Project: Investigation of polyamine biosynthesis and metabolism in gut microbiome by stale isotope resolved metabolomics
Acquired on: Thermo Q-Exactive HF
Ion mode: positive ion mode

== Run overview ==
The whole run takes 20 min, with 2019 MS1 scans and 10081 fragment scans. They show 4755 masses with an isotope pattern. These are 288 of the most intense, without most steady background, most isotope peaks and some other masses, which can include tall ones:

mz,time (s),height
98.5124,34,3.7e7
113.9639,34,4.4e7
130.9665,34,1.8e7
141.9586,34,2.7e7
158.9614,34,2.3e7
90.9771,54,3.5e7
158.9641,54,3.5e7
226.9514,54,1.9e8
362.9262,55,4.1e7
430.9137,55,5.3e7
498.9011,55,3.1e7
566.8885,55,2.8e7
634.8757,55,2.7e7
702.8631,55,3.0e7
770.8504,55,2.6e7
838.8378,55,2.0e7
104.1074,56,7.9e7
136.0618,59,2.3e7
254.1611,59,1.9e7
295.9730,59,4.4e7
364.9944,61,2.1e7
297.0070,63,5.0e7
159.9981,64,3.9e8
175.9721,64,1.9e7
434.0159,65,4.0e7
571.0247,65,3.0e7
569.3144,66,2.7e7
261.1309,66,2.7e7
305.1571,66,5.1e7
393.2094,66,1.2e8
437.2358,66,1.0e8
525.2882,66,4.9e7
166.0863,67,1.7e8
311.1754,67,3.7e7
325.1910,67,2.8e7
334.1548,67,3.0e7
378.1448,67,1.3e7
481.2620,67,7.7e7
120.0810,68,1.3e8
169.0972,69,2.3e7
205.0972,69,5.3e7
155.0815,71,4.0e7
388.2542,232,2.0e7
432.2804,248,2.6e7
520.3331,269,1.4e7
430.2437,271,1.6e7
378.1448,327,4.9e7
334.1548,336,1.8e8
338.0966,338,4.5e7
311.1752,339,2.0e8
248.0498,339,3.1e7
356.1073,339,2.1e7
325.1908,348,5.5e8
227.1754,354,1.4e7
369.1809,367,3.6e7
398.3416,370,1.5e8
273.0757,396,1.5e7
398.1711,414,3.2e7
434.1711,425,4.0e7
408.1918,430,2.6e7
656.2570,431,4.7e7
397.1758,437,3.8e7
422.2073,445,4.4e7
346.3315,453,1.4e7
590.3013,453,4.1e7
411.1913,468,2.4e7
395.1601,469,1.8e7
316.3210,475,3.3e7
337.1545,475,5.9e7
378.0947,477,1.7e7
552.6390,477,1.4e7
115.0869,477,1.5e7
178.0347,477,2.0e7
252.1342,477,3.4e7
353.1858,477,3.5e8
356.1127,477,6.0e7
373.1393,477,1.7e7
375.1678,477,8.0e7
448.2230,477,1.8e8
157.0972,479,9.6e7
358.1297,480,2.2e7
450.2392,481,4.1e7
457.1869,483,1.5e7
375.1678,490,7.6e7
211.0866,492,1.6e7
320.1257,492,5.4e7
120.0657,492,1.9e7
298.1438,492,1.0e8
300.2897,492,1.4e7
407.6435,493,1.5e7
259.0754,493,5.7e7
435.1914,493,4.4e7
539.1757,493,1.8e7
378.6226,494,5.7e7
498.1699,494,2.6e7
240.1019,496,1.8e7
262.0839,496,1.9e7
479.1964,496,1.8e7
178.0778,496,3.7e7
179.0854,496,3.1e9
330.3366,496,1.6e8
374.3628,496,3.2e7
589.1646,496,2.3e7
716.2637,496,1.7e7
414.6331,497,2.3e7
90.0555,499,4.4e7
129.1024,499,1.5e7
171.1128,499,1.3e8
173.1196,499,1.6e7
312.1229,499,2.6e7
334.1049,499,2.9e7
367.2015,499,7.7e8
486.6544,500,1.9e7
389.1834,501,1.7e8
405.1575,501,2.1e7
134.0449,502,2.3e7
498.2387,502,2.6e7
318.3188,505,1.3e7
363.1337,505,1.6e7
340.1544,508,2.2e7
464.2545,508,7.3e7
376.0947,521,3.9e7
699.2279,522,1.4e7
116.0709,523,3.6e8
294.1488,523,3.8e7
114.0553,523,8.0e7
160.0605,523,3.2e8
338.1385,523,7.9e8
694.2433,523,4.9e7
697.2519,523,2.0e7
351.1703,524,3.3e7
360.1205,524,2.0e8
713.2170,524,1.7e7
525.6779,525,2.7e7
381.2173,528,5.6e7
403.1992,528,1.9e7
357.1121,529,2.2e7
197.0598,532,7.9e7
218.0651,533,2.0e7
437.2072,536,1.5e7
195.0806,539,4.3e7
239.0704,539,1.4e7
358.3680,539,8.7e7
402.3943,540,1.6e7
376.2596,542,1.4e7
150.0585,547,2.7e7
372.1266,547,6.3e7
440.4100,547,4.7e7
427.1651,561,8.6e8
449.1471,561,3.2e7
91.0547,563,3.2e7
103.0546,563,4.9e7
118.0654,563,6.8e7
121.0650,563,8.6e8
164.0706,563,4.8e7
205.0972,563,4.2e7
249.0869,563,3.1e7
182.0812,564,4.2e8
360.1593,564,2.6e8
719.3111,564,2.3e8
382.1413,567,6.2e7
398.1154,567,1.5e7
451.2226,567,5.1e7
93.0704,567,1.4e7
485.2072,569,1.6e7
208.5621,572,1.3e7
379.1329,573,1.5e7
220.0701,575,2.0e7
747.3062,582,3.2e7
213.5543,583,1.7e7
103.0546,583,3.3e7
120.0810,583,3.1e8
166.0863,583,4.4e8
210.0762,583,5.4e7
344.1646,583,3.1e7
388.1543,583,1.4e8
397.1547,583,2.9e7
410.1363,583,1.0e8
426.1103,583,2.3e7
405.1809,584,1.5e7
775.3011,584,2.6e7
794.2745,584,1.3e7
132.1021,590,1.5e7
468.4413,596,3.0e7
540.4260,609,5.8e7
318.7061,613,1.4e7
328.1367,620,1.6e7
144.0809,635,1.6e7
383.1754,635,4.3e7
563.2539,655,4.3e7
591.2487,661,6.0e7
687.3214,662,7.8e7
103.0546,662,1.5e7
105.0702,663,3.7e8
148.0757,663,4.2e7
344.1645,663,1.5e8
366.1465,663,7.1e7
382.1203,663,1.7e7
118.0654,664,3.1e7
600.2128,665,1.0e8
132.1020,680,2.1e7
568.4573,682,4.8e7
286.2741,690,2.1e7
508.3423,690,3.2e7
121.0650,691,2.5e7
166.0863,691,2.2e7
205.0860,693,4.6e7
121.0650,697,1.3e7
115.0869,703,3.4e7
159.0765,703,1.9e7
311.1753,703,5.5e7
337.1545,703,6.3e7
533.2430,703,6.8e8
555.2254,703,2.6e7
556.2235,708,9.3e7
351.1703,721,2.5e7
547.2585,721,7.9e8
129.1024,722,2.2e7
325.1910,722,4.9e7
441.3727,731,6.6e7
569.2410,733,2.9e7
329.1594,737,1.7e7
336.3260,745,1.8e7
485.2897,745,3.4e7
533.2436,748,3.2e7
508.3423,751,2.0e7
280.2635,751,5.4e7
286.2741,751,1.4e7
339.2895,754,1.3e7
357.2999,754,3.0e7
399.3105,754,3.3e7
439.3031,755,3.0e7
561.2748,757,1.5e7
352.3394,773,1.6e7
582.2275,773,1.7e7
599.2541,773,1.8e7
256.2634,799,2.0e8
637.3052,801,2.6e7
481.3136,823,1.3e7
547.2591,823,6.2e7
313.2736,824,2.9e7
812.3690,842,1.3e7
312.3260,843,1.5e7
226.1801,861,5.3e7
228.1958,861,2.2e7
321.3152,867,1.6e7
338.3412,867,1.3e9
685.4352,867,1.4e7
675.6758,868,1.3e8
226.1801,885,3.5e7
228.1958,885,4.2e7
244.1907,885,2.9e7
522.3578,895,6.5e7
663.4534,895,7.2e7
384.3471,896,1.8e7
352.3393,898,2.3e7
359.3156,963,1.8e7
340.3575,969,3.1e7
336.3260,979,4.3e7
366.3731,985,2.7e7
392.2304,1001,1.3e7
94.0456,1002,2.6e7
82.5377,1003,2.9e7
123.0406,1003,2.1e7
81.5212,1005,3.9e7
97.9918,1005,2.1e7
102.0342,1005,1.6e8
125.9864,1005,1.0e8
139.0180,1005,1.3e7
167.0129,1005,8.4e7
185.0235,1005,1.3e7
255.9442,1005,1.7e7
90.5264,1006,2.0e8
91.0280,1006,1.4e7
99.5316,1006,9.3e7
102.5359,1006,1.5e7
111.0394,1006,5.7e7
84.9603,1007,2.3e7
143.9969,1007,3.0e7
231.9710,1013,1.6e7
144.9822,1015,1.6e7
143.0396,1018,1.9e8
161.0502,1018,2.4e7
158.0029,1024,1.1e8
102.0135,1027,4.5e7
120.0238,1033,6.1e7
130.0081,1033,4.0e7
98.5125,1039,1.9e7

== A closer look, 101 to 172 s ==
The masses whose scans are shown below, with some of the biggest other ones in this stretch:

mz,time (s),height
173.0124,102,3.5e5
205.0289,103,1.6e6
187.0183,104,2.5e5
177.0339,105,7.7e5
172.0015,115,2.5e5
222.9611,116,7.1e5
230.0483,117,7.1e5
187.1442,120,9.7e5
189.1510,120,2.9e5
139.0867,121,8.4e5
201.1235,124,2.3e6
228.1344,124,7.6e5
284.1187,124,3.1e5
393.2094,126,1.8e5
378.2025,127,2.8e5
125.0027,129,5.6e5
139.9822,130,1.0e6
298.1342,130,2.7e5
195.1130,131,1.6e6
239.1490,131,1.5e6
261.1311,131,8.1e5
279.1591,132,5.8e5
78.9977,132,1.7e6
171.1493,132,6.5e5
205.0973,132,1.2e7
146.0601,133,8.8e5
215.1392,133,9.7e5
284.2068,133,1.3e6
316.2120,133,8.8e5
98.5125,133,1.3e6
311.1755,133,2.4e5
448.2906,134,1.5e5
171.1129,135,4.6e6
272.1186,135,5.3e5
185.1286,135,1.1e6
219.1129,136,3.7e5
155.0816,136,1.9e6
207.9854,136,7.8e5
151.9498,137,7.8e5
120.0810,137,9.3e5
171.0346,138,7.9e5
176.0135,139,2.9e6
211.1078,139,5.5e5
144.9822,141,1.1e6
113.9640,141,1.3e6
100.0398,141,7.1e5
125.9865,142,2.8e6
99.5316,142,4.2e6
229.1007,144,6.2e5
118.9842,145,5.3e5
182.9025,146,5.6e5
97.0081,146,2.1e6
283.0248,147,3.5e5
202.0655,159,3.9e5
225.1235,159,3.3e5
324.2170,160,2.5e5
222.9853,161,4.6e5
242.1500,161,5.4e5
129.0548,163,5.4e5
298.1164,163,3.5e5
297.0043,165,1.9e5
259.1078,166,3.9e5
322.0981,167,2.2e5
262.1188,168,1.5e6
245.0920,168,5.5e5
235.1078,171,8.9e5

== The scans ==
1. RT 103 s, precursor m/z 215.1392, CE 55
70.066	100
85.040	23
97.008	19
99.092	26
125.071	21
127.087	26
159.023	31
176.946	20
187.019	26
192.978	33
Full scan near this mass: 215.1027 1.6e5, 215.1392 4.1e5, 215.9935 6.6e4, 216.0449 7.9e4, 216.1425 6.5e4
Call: Best ion formula, uncertain: C10H19N2O3+. Much of the strong signal is not assigned to this ion.

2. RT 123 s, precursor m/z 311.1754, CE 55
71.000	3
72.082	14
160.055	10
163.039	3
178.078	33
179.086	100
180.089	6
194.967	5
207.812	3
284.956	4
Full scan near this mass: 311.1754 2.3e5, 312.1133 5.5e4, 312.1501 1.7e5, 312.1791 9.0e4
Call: [M+H]+ of C19H22N2O2; best candidate, uncertain: NCCCCNC(=O)OCC1c2ccccc2-c2ccccc21. (p = 0.59). Likely class: Fluorenes. This scan alone may not settle the call.
Peaks: m/z 72.082 C4H10N+; m/z 178.078 C14H10+•; m/z 179.086 C14H11+
Ranked candidates for C19H22N2O2 [M+H]+: NCCCCNC(=O)OCC1c2ccccc2-c2ccccc21 0.59; not listed 0.41

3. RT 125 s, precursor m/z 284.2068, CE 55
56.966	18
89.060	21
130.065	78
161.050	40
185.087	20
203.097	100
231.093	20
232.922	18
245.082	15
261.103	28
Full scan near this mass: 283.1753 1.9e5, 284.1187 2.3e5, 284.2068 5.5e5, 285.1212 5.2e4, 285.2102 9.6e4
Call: No annotation.

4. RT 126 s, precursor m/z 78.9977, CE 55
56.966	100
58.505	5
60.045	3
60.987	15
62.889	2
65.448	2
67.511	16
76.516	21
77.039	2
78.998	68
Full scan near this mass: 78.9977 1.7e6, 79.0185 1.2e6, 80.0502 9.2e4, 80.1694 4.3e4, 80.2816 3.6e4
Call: Reads as inorganic or metal-containing ion. (p = 0.80)

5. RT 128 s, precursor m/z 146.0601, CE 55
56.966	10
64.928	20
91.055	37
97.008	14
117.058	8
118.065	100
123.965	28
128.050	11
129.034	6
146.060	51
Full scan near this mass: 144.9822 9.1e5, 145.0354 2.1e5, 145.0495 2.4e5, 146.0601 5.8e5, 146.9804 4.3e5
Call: Composition C9H8NO+; not identified further. Possibly formed in the source. (p = 0.98).
Peaks: m/z 91.055 C7H7+ (loss of C2HNO); m/z 118.065 C8H8N+ (loss of CO); m/z 128.050 C9H6N+ (loss of H2O); m/z 129.034 C9H5O+ (loss of NH3); m/z 146.060 precursor

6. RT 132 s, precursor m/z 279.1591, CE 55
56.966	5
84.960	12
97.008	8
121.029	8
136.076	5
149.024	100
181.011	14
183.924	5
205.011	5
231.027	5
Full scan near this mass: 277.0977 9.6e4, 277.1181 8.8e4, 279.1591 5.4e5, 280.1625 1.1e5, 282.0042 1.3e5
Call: [M+H]+ of C16H22O4; a weak lead is Dibutyl phthalate, CCCCOC(=O)c1ccccc1C(=O)OCCCC or something close to it. (p = 0.54). Likely class: Benzene and substituted derivatives.
Peaks: m/z 121.029 C7H5O2+; m/z 149.024 C8H5O3+

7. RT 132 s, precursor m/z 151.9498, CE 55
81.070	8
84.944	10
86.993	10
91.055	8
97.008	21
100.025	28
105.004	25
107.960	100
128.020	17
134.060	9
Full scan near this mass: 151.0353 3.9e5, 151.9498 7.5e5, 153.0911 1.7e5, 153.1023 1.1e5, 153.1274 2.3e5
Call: Precursor loses CO2 to 107.960.

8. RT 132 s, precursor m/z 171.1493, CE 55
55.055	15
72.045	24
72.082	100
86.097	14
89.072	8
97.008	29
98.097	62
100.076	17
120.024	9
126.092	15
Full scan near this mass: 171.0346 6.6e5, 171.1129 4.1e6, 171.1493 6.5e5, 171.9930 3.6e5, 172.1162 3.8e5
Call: C9H19N2O+; most likely C9H18N2O as [M+H]+. No structure assigned. (p = 0.87) The spectrum may be mixed.
Peaks: m/z 55.055 C4H7+; m/z 72.045 C3H6NO+ (loss of C6H13N); m/z 72.082 C4H10N+ (loss of C5H9NO); m/z 86.097 C5H12N+ (loss of C4H7NO); m/z 89.072 C3H9N2O+ (loss of C6H10); m/z 98.097 C6H12N+ (loss of C3H7NO); m/z 100.076 C5H10NO+ (loss of C4H9N); m/z 126.092 C7H12NO+ (loss of C2H7N)

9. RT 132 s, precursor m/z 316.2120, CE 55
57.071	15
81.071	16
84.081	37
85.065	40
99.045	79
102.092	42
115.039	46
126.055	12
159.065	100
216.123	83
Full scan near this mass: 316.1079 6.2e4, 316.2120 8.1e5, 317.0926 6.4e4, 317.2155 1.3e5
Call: C16H30NO5+; most likely C16H29NO5 as [M+H]+. No structure assigned. (p = 0.93).
Peaks: m/z 57.071 C4H9+; m/z 81.071 C6H9+; m/z 84.081 C5H10N+; m/z 85.065 C5H9O+; m/z 99.045 C5H7O2+; m/z 102.092 C5H12NO+; m/z 115.039 C5H7O3+; m/z 126.055 C6H8NO2+; m/z 159.065 C7H11O4+; m/z 216.123 C10H18NO4+
Ranked candidates for C16H29NO5 [M+H]+: COC(=O)CCC(=O)OCCN1C(C)(C)CC(O)CC1(C)C 0.35; C=C(CC(=O)OC)OOCCN1C(C)(C)CC(O)CC1(C)C 0.05; CC1(C)CC(O)CC(C)(C)N1CCOC(=O)CCCC(=O)O (in silico) 0.04; not listed 0.56

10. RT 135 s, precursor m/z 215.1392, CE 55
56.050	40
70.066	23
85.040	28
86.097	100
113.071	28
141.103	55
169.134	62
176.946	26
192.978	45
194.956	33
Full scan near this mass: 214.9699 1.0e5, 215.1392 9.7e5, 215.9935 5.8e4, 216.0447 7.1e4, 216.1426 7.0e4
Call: C10H19N2O3+; most likely C10H18N2O3 as [M+H]+. No structure assigned. (p = 0.96).
Peaks: m/z 56.050 C3H6N+; m/z 70.066 C4H8N+; m/z 85.040 C3H5N2O+; m/z 86.097 C5H12N+; m/z 113.071 C5H9N2O+; m/z 141.103 C7H13N2O+ (loss of C3H6O2); m/z 169.134 C9H17N2O+ (loss of CH2O2)

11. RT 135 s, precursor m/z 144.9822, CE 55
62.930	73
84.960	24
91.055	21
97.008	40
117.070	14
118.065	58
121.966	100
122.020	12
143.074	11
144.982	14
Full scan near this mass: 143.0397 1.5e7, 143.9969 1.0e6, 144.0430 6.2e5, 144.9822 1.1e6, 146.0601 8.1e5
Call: Reads as inorganic or metal-containing ion. (p = 0.80)

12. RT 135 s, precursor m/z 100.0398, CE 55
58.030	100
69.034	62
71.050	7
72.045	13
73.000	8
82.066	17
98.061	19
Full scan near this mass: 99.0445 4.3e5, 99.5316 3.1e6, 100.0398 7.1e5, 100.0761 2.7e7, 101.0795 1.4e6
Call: Best ion formula, uncertain: C4H6NO2+. (p = 0.63) The spectrum may be mixed.
Peaks: m/z 58.030 C2H4NO+ (loss of C2H2O); m/z 72.045 C3H6NO+ (loss of CO)

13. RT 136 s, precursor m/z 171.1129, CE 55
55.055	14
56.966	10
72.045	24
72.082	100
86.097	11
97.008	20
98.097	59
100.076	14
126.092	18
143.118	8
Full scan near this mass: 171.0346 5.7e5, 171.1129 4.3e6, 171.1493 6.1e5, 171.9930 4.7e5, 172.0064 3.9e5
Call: Composition C8H15N2O2+; not identified further. (p = 1.00).
Peaks: m/z 55.055 C4H7+; m/z 72.045 C3H6NO+ (loss of C5H9NO); m/z 72.082 C4H10N+ (loss of C4H5NO2); m/z 86.097 C5H12N+ (loss of C3H3NO2); m/z 98.097 C6H12N+ (loss of C2H3NO2); m/z 100.076 C5H10NO+ (loss of C3H5NO); m/z 126.092 C7H12NO+ (loss of CH3NO); m/z 143.118 C7H15N2O+ (loss of CO)

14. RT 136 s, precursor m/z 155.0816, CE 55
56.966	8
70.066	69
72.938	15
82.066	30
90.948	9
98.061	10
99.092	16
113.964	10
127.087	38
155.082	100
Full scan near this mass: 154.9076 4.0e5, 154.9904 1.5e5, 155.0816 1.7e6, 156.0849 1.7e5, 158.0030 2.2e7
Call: [M+H]+ of C7H10N2O2; probably Cyclo-prolylglycine, O=C1NCC(=O)N2CCCC12 or a near isomer. (p = 0.77). Likely class: Carboxylic acids and derivatives.
Peaks: m/z 70.066 C4H8N+ (loss of C3H3NO2); m/z 82.066 C5H8N+ (loss of C2H3NO2); m/z 98.061 C5H8NO+ (loss of C2H3NO); m/z 99.092 C5H11N2+ (loss of C2O2); m/z 127.087 C6H11N2O+ (loss of CO); m/z 155.082 precursor

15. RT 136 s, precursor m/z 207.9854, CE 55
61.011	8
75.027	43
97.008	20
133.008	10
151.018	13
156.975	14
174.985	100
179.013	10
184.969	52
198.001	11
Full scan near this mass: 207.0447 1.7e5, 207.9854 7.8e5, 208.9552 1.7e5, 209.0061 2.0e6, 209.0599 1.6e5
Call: Reads as inorganic or metal-containing ion. This scan alone may not settle the call. (p = 0.78)

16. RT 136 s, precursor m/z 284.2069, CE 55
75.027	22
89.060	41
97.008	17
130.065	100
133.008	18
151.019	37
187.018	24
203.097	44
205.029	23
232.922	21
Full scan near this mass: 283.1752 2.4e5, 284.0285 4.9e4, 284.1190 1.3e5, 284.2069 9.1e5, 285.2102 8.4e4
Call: No annotation.

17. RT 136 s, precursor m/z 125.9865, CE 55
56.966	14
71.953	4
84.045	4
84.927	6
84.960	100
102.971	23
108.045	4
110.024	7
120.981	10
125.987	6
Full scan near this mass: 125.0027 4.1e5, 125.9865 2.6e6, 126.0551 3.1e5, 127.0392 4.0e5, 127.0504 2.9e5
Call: Likely calcium adduct ion: CaC3H4NO2+. (p = 0.65)

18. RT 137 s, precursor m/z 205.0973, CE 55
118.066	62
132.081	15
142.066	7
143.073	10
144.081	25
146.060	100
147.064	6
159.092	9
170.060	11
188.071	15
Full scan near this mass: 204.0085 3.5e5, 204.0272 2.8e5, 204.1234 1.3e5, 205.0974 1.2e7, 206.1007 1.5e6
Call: C11H12N2O2, seen as [M+H]+. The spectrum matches Tryptophan, NC(Cc1c[nH]c2ccccc12)C(=O)O (MSI level 2). Belongs to Organoheterocyclic compounds / Indoles and derivatives.
Peaks: m/z 118.066 C8H8N+ (piece *c1c[nH]c2ccccc12); m/z 132.081 C9H10N+ (piece *Cc1c[nH]c2ccccc12); m/z 142.066 C10H8N+ (loss of CH5NO2); m/z 143.073 C10H9N+•; m/z 144.081 C10H10N+ (loss of CH3NO2); m/z 146.060 C9H8NO+ (loss of C2H5NO); m/z 159.092 C10H11N2+ tryptophan immonium; m/z 170.060 C11H8NO+ (loss of H2O + NH3); m/z 188.071 C11H10NO2+ (loss of NH3)

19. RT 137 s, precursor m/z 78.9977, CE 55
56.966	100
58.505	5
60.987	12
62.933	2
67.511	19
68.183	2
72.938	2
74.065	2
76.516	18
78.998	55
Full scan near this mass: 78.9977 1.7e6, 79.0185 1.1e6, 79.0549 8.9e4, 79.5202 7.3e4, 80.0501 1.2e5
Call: Reads as inorganic or metal-containing ion. (p = 0.80)

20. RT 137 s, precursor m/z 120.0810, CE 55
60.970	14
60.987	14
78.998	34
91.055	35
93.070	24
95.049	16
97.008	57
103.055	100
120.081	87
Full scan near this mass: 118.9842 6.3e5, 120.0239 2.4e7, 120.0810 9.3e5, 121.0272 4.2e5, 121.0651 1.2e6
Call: Composition C8H10N+; not identified further. (p = 1.00). Likely class: Organonitrogen compounds.
Peaks: m/z 91.055 C7H7+ (loss of CH3N); m/z 93.070 C7H9+ (loss of HCN); m/z 103.055 C8H7+ (loss of NH3); m/z 120.081 precursor

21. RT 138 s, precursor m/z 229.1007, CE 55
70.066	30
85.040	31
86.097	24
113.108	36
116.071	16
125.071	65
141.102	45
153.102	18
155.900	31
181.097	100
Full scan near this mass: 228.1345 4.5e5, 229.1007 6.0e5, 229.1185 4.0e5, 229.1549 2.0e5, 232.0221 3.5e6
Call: Best ion formula, uncertain: C10H17N2O2S+. (p = 0.59) The spectrum may be mixed.
Peaks: m/z 70.066 C4H8N+; m/z 85.040 C3H5N2O+; m/z 86.097 C5H12N+; m/z 113.108 C6H13N2+; m/z 116.071 C5H10NO2+; m/z 125.071 C6H9N2O+; m/z 141.102 C7H13N2O+ (loss of C3H4OS); m/z 153.102 C8H13N2O+ (loss of C2H4OS); m/z 181.097 C9H13N2O2+ (loss of CH4S)
Ranked candidates for C10H16N2O2S [M+H]+: cyclo(methionylpropyl), CSCCC1NC(=O)C2CCCN2C1=O 0.22; not listed 0.78

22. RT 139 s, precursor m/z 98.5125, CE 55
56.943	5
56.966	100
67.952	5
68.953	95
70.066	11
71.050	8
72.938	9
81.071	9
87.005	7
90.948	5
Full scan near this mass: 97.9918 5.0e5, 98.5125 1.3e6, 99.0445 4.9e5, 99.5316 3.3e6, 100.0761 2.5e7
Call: No annotation. The spectrum may be mixed.

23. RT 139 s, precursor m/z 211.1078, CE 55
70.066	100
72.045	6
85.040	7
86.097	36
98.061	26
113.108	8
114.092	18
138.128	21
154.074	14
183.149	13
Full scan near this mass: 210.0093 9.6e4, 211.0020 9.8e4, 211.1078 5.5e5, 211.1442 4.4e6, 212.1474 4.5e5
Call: C10H15N2O3+; most likely C10H14N2O3 as [M+H]+. No structure assigned. (p = 0.96). Likely class: Carboxylic acids and derivatives.
Peaks: m/z 70.066 C4H8N+; m/z 72.045 C3H6NO+; m/z 85.040 C3H5N2O+; m/z 86.097 C5H12N+; m/z 98.061 C5H8NO+; m/z 113.108 C6H13N2+ (loss of C4H2O3); m/z 114.092 C6H12NO+ (loss of C4H3NO2); m/z 154.074 C7H10N2O2+•
Ranked candidates for C10H14N2O3 [M+H]+: Cyclic-Pro-hyp, O=C1C2CC(O)CN2C(=O)C2CCCN12 0.22; not listed 0.78

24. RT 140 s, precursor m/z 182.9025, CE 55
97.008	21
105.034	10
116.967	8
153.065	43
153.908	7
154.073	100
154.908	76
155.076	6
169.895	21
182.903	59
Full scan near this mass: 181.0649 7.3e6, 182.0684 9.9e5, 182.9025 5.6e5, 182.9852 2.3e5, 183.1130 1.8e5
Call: Reads as inorganic or metal-containing ion. (p = 0.80) The spectrum may be mixed.

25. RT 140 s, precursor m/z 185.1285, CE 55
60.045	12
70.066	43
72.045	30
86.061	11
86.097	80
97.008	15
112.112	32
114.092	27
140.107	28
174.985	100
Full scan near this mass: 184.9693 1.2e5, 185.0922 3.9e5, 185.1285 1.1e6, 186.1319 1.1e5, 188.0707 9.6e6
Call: Composition C9H17N2O2+; not identified further. (p = 0.98). Likely class: Carboxylic acids and derivatives.
Peaks: m/z 60.045 C2H6NO+; m/z 70.066 C4H8N+; m/z 72.045 C3H6NO+; m/z 86.061 C4H8NO+ (loss of C5H9NO); m/z 86.097 C5H12N+ (loss of C4H5NO2); m/z 112.112 C7H14N+ (loss of C2H3NO2); m/z 114.092 C6H12NO+ (loss of C3H5NO); m/z 140.107 C8H14NO+ (loss of CH3NO)
Ranked candidates for C9H16N2O2 [M+H]+: 3-methyl-6-(2-methylpropyl)piperazine-2,5-dione, CC(C)CC1NC(=O)C(C)NC1=O 0.18; not listed 0.82

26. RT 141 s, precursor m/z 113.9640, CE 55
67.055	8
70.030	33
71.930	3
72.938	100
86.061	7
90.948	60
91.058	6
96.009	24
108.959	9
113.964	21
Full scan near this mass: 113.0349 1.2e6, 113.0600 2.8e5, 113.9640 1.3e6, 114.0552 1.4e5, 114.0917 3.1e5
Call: Likely iron adduct ion: FeC2H4NO+. (p = 0.97)

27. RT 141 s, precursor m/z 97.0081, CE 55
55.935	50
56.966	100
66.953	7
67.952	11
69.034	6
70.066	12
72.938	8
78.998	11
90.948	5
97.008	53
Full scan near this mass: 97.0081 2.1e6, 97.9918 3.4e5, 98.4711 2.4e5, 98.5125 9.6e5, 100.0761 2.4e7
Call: Reads as inorganic or metal-containing ion. (p = 0.80)

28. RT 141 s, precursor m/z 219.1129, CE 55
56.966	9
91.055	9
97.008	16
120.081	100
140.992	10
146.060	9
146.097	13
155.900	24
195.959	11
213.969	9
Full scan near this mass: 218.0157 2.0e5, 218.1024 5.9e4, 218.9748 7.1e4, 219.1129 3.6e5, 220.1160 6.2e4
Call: C12H15N2O2+; most likely C12H14N2O2 as [M+H]+. No structure assigned. This scan alone may not settle the call. (p = 0.78).
Peaks: m/z 91.055 C7H7+; m/z 120.081 C8H10N+ (loss of C4H5NO2); m/z 146.060 C9H8NO+ (loss of C3H7NO); m/z 146.097 C10H12N+ (loss of C2H3NO2)
Ranked candidates for C12H14N2O2 [M+H]+: Cyclo(L-Phe-Ala), CC1NC(=O)C(Cc2ccccc2)NC1=O 0.24; not listed 0.76

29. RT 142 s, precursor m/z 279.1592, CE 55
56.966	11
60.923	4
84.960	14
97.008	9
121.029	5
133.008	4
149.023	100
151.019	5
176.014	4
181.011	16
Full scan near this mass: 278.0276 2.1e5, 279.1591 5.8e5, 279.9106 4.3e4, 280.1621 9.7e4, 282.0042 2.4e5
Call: [M+H]+ of C16H22O4; a weak lead is Dibutyl phthalate, CCCCOC(=O)c1ccccc1C(=O)OCCCC or something close to it. (p = 0.54). Likely class: Benzene and substituted derivatives.
Peaks: m/z 121.029 C7H5O2+; m/z 149.023 C8H5O3+

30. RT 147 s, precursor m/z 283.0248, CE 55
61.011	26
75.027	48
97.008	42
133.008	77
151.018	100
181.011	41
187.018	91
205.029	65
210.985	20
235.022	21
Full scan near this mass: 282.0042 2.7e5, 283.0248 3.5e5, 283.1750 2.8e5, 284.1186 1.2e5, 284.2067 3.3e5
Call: Not annotated. The spectrum may be mixed.

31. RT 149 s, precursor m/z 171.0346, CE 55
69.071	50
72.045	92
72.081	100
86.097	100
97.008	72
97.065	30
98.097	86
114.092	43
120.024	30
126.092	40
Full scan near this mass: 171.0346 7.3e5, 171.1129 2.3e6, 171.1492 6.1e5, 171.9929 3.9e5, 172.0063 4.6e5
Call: By mass alone: 97.065 C6H9O+. The spectrum may be mixed.

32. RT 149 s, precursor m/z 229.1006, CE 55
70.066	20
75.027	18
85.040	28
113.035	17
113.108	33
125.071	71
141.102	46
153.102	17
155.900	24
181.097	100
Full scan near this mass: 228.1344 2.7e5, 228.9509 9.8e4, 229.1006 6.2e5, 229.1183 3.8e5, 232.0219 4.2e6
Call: Best ion formula, uncertain: C10H17N2O2S+. (p = 0.59) The spectrum may be mixed.
Peaks: m/z 70.066 C4H8N+; m/z 75.027 C3H7S+; m/z 85.040 C3H5N2O+; m/z 113.035 C4H5N2O2+; m/z 113.108 C6H13N2+; m/z 125.071 C6H9N2O+; m/z 141.102 C7H13N2O+ (loss of C3H4OS); m/z 153.102 C8H13N2O+ (loss of C2H4OS); m/z 181.097 C9H13N2O2+ (loss of CH4S)
Ranked candidates for C10H16N2O2S [M+H]+: cyclo(methionylpropyl), CSCCC1NC(=O)C2CCCN2C1=O 0.22; not listed 0.78

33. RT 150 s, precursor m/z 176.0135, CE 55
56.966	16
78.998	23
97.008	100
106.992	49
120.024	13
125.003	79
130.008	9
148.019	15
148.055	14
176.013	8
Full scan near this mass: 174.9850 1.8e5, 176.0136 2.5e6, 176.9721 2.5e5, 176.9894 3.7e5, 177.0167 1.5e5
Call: Precursor loses CO to 148.019.

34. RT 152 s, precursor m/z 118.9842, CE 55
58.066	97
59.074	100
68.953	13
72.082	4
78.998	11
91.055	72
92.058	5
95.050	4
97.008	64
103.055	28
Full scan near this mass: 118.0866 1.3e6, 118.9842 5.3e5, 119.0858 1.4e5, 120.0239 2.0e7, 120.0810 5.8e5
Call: Unknown.

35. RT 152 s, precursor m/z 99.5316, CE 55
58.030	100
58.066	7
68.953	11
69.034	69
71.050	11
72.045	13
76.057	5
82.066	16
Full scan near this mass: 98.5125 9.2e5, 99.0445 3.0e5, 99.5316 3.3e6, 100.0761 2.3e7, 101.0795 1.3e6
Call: No annotation. The spectrum may be mixed.

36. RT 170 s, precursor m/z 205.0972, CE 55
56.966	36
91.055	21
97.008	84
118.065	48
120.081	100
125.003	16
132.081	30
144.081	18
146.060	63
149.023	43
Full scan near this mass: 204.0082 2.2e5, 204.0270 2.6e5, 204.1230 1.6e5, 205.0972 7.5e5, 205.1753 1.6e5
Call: C11H13N2O2+; most likely C11H12N2O2 as [M+H]+. No structure assigned. (p = 0.76).
Peaks: m/z 91.055 C7H7+; m/z 118.065 C8H8N+ (loss of C3H5NO2); m/z 120.081 C8H10N+ (loss of C3H3NO2); m/z 132.081 C9H10N+ (loss of C2H3NO2); m/z 144.081 C10H10N+ (loss of CH3NO2); m/z 146.060 C9H8NO+ (loss of C2H5NO)

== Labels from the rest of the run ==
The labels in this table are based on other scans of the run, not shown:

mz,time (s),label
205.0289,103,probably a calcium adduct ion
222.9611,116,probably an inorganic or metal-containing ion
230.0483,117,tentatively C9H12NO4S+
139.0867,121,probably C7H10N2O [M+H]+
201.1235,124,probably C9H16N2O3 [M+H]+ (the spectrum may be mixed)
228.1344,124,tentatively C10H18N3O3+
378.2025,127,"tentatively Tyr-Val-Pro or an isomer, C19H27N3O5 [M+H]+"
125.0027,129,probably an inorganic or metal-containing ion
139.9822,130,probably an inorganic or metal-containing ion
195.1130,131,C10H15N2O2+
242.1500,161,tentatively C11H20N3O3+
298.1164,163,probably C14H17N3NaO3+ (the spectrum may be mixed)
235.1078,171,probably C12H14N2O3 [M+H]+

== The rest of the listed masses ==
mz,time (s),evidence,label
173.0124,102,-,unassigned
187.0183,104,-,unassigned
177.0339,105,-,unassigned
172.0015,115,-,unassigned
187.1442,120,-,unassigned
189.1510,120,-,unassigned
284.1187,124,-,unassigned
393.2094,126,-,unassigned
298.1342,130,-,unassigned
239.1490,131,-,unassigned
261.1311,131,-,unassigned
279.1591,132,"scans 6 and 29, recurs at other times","tentatively Dibutyl phthalate or an isomer, C16H22O4 [M+H]+, usually a lab contaminant (perhaps background, or a peak's tail)"
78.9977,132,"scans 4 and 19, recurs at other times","probably an inorganic or metal-containing ion (perhaps background, or a peak's tail)"
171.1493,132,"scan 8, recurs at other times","probably C9H18N2O [M+H]+ (the spectrum may be mixed) (perhaps background, or a peak's tail)"
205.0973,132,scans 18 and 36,"putatively Tryptophan, C11H12N2O2 [M+H]+"
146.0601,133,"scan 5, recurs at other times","probably C9H8NO+ (perhaps background, or a peak's tail)"
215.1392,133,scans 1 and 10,probably C10H18N2O3 [M+H]+
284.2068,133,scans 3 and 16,unassigned
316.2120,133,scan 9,probably C16H29NO5 [M+H]+
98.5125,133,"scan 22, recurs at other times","unassigned (perhaps background, or a peak's tail)"
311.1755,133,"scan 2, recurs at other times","tentatively NCCCCNC(=O)OCC1c2ccccc2-c2ccccc21, C19H22N2O2 [M+H]+ (perhaps background, or a peak's tail)"
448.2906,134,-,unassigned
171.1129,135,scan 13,C8H15N2O2+
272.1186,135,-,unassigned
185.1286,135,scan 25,C9H17N2O2+
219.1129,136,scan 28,probably C12H14N2O2 [M+H]+
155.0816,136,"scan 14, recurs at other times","likely Cyclo-prolylglycine or an isomer, C7H10N2O2 [M+H]+ (perhaps background, or a peak's tail)"
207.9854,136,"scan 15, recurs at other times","probably an inorganic or metal-containing ion (perhaps background, or a peak's tail)"
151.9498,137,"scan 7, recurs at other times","unassigned (perhaps background, or a peak's tail)"
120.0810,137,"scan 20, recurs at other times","C8H10N+ (perhaps background, or a peak's tail)"
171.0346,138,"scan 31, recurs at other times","unassigned (perhaps background, or a peak's tail)"
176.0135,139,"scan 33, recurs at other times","unassigned (perhaps background, or a peak's tail)"
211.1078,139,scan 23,probably C10H14N2O3 [M+H]+
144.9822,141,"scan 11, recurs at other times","probably an inorganic or metal-containing ion (perhaps background, or a peak's tail)"
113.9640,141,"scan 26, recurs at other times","probably an iron adduct ion (perhaps background, or a peak's tail)"
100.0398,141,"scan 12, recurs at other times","tentatively C4H6NO2+ (the spectrum may be mixed) (perhaps background, or a peak's tail)"
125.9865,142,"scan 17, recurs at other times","probably a calcium adduct ion (perhaps background, or a peak's tail)"
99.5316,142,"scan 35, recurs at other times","unassigned (perhaps background, or a peak's tail)"
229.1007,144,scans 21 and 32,tentatively C10H17N2O2S+ (the spectrum may be mixed)
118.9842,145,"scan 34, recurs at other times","unassigned (perhaps background, or a peak's tail)"
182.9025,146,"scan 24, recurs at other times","probably an inorganic or metal-containing ion (perhaps background, or a peak's tail)"
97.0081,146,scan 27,probably an inorganic or metal-containing ion
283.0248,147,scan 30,unassigned
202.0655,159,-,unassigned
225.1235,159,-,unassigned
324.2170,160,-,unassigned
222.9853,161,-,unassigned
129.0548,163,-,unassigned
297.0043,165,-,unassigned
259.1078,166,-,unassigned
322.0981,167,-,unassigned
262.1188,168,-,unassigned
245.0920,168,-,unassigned